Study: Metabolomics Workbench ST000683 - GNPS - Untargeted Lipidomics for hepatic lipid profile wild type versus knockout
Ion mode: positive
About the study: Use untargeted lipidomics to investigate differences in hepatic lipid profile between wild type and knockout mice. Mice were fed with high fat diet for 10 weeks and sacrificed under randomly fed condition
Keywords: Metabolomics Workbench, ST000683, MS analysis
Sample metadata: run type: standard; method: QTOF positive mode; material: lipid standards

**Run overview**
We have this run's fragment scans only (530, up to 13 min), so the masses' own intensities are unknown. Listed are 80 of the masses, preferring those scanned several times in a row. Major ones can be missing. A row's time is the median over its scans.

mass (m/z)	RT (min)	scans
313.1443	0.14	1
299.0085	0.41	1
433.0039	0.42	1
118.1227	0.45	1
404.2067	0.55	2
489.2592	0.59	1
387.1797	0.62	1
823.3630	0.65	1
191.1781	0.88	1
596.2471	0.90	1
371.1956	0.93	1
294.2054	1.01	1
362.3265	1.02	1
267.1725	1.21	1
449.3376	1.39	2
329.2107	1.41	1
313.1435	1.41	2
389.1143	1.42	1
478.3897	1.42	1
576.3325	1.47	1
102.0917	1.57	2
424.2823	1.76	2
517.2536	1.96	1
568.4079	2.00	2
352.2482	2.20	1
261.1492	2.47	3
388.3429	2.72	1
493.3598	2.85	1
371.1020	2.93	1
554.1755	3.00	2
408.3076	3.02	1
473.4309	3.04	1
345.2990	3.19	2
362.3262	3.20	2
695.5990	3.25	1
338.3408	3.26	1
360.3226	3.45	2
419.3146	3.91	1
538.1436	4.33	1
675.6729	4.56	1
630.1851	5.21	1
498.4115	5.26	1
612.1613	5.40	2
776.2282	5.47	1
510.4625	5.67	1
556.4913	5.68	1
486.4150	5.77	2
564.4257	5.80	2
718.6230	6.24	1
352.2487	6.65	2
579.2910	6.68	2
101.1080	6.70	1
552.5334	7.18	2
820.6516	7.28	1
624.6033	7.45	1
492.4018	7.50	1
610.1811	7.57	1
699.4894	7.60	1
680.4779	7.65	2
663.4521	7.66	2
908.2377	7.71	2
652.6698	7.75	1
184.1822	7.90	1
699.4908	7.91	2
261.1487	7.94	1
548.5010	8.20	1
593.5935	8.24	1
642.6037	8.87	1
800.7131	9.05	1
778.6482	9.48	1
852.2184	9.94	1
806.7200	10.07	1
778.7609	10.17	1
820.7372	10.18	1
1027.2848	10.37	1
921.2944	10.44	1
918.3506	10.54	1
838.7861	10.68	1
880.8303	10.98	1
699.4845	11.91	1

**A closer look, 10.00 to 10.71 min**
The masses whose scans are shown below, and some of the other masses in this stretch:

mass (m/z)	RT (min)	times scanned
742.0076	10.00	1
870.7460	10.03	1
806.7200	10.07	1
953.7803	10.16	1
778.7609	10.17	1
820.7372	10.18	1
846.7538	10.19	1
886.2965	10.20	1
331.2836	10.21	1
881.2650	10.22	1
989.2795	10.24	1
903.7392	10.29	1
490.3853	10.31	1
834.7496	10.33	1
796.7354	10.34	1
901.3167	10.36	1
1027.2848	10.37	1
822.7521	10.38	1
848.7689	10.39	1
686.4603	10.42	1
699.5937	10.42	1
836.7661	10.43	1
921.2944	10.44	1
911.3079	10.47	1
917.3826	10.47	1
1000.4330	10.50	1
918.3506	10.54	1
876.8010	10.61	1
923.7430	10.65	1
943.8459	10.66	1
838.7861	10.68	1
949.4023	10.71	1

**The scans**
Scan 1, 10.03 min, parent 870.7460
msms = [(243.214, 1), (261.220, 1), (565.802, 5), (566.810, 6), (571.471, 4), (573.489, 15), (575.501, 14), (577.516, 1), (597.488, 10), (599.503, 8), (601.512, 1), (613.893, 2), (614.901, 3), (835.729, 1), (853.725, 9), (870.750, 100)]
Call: Ion C55H100NO6+, likely [M+NH4]+ of C55H96O6; structure open. Confidence 0.95. Likely class: Glycerolipids.
Peak formulas, by exact mass:
- 261.220: C18H29O+
- 571.471: C37H63O4+
- 573.489: C37H65O4+
- 575.501: C37H67O4+
- 577.516: C37H69O4+
- 597.488: C39H65O4+
- 599.503: C39H67O4+
- 853.725: C55H97O6+ loss of NH3
- 870.750: C55H100NO6+ precursor

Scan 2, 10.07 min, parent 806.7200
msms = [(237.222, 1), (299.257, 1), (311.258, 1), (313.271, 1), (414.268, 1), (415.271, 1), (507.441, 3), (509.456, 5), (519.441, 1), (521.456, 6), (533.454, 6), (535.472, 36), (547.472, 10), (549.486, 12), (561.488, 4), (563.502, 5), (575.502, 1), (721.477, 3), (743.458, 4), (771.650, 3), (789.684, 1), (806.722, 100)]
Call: Level 3: TG 47:2 | C50H92O6 | [M+NH4]+.
Peak formulas, by exact mass:
- 507.441: C32H59O4+
- 509.456: C32H61O4+
- 521.456: C33H61O4+
- 533.454: C34H61O4+
- 535.472: C34H63O4+
- 547.472: C35H63O4+
- 549.486: C35H65O4+
- 561.488: C36H65O4+
- 563.502: C36H67O4+
- 806.722: C50H96NO6+ precursor

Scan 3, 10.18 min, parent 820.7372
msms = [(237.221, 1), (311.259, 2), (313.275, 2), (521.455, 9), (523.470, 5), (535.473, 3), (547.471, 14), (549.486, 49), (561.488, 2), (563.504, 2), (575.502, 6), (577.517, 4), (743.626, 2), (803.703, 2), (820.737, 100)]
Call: Level 3: TG 48:2 | C51H94O6 | [M+NH4]+. Sum composition; the individual chains are not resolved.
Peak formulas, by exact mass:
- 521.455: C33H61O4+
- 523.470: C33H63O4+
- 535.473: C34H63O4+
- 547.471: C35H63O4+
- 549.486: C35H65O4+
- 561.488: C36H65O4+
- 563.504: C36H67O4+
- 575.502: C37H67O4+
- 577.517: C37H69O4+
- 820.737: C51H98NO6+ precursor

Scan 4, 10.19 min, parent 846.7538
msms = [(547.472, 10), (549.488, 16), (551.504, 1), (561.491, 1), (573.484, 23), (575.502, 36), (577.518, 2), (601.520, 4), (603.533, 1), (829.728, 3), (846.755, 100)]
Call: triacylglycerol; TG 50:3; C53H96O6; [M+NH4]+. Only the total of carbons and double bonds is known.
Peak formulas, by exact mass:
- 547.472: C35H63O4+
- 549.488: C35H65O4+
- 573.484: C37H65O4+
- 575.502: C37H67O4+
- 577.518: C37H69O4+
- 601.520: C39H69O4+
- 829.728: C53H97O6+ loss of NH3
- 846.755: C53H100NO6+ precursor

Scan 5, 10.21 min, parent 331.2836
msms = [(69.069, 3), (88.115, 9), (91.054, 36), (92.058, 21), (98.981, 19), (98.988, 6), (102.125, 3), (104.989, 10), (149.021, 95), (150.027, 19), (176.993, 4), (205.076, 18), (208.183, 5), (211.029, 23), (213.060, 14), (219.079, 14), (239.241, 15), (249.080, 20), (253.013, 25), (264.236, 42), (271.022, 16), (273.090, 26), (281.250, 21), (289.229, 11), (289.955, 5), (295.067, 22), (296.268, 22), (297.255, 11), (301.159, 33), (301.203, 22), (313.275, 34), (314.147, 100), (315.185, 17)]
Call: Ion formula probably C19H39O4+.

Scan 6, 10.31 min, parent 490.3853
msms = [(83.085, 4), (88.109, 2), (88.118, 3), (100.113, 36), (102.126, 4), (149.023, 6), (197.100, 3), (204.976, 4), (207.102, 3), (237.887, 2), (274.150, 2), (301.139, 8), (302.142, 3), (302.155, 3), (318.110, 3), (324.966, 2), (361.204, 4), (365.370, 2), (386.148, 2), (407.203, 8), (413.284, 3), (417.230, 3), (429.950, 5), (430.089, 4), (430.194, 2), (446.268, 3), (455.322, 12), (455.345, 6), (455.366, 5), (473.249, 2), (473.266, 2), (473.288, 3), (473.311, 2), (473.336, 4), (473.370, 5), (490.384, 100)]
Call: Low-mass fragments fit 100.113 C6H14N+, 83.085 C6H11+.

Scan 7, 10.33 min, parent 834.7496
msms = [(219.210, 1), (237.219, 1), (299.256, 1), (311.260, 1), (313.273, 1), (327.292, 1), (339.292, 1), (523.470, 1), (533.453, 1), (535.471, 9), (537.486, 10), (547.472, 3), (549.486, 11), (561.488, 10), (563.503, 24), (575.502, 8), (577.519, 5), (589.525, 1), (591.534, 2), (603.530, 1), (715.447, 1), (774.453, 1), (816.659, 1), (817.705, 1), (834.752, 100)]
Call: [M+NH4]+ of TG 49:2, C52H96O6 (rule-based lipid annotation). Sum composition; the individual chains are not resolved.
Peak formulas, by exact mass:
- 299.256: C18H35O3+
- 313.273: C19H37O3+
- 535.471: C34H63O4+
- 537.486: C34H65O4+
- 547.472: C35H63O4+
- 549.486: C35H65O4+
- 561.488: C36H65O4+
- 563.503: C36H67O4+
- 575.502: C37H67O4+
- 577.519: C37H69O4+
- 591.534: C38H71O4+
- 834.752: C52H100NO6+ precursor

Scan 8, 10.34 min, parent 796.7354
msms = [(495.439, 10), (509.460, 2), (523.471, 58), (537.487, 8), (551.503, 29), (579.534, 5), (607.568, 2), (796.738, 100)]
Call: Lipid: TG 46:0 (C49H94O6, [M+NH4]+). Only the total of carbons and double bonds is known.
Peak formulas, by exact mass:
- 495.439: C31H59O4+
- 523.471: C33H63O4+
- 537.487: C34H65O4+
- 551.503: C35H67O4+
- 579.534: C37H71O4+
- 796.738: C49H98NO6+ precursor

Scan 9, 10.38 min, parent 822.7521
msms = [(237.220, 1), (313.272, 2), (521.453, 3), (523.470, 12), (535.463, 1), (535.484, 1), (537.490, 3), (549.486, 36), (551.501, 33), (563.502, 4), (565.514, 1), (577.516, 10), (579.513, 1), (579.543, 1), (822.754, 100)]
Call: [M+NH4]+ of TG 48:1, C51H96O6 (rule-based lipid annotation). Sum composition; the individual chains are not resolved.
Peak formulas, by exact mass:
- 313.272: C19H37O3+
- 521.453: C33H61O4+
- 523.470: C33H63O4+
- 537.490: C34H65O4+
- 549.486: C35H65O4+
- 551.501: C35H67O4+
- 563.502: C36H67O4+
- 577.516: C37H69O4+
- 822.754: C51H100NO6+ precursor

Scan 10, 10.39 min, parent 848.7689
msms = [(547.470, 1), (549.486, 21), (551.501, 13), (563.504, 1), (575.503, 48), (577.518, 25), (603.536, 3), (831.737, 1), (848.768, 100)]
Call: triacylglycerol; TG 50:2; C53H98O6; [M+NH4]+. Sum composition; the individual chains are not resolved.
Peak formulas, by exact mass:
- 549.486: C35H65O4+
- 551.501: C35H67O4+
- 575.503: C37H67O4+
- 577.518: C37H69O4+
- 603.536: C39H71O4+
- 848.768: C53H102NO6+ precursor

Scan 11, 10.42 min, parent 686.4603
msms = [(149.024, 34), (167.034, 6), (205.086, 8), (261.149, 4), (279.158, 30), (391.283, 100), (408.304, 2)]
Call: Candidate ion formulas, none certain: C40H64NO8+, score 0.29.

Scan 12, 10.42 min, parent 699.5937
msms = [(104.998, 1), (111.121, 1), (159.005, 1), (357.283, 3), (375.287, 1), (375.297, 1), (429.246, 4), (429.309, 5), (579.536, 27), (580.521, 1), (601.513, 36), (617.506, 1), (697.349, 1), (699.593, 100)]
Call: Reads as inorganic or metal-containing ion. Confidence 0.80.

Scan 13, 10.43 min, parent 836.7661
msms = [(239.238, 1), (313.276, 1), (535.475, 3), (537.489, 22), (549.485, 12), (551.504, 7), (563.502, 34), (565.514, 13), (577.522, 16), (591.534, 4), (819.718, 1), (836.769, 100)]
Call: Lipid: TG 49:1 (C52H98O6, [M+NH4]+). Only the total of carbons and double bonds is known.
Peak formulas, by exact mass:
- 537.489: C34H65O4+
- 549.485: C35H65O4+
- 551.504: C35H67O4+
- 563.502: C36H67O4+
- 565.514: C36H69O4+
- 591.534: C38H71O4+
- 836.769: C52H102NO6+ precursor

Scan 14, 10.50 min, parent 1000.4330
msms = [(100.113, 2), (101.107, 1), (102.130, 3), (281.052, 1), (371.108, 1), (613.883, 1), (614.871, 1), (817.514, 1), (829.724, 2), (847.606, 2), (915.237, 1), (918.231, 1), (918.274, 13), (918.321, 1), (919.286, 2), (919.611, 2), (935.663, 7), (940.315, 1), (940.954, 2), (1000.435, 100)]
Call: Low-mass fragments fit 101.107 C5H13N2+, 100.113 C6H14N+.

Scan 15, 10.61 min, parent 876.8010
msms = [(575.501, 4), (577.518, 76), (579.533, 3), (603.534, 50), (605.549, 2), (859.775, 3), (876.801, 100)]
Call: Lipid: TG 52:2 (C55H102O6, [M+NH4]+). Only the total of carbons and double bonds is known.
Peak formulas, by exact mass:
- 575.501: C37H67O4+
- 577.518: C37H69O4+
- 603.534: C39H71O4+
- 876.801: C55H106NO6+ precursor

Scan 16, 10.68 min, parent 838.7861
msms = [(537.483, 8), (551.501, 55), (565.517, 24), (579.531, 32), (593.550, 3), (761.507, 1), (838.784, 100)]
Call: [M+NH4]+ of TG 49:0, C52H100O6 (rule-based lipid annotation). Only the total of carbons and double bonds is known.
Peak formulas, by exact mass:
- 537.483: C34H65O4+
- 551.501: C35H67O4+
- 565.517: C36H69O4+
- 579.531: C37H71O4+
- 593.550: C38H73O4+
- 838.784: C52H104NO6+ precursor

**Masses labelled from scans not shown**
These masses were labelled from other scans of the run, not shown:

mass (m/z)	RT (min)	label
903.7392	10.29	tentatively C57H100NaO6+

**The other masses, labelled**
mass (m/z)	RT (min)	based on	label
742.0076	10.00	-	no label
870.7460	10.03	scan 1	probably C55H96O6 [M+NH4]+
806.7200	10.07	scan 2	TG 47:2, C50H92O6 [M+NH4]+
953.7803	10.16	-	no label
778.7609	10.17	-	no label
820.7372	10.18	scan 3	TG 48:2, C51H94O6 [M+NH4]+
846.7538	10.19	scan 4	TG 50:3, C53H96O6 [M+NH4]+
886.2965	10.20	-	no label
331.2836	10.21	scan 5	tentatively C19H39O4+
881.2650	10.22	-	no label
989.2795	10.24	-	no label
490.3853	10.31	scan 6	no label
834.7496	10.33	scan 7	TG 49:2, C52H96O6 [M+NH4]+
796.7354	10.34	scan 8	TG 46:0, C49H94O6 [M+NH4]+
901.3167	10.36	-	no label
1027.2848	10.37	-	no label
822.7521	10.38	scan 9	TG 48:1, C51H96O6 [M+NH4]+
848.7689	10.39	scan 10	TG 50:2, C53H98O6 [M+NH4]+
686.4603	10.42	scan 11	no label
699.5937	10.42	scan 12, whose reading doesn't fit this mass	no label
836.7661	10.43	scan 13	TG 49:1, C52H98O6 [M+NH4]+
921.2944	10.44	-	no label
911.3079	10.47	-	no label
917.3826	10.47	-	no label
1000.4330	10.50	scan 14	no label
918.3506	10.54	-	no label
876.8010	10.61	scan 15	TG 52:2, C55H102O6 [M+NH4]+
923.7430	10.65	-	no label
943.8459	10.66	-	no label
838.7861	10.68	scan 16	TG 49:0, C52H100O6 [M+NH4]+
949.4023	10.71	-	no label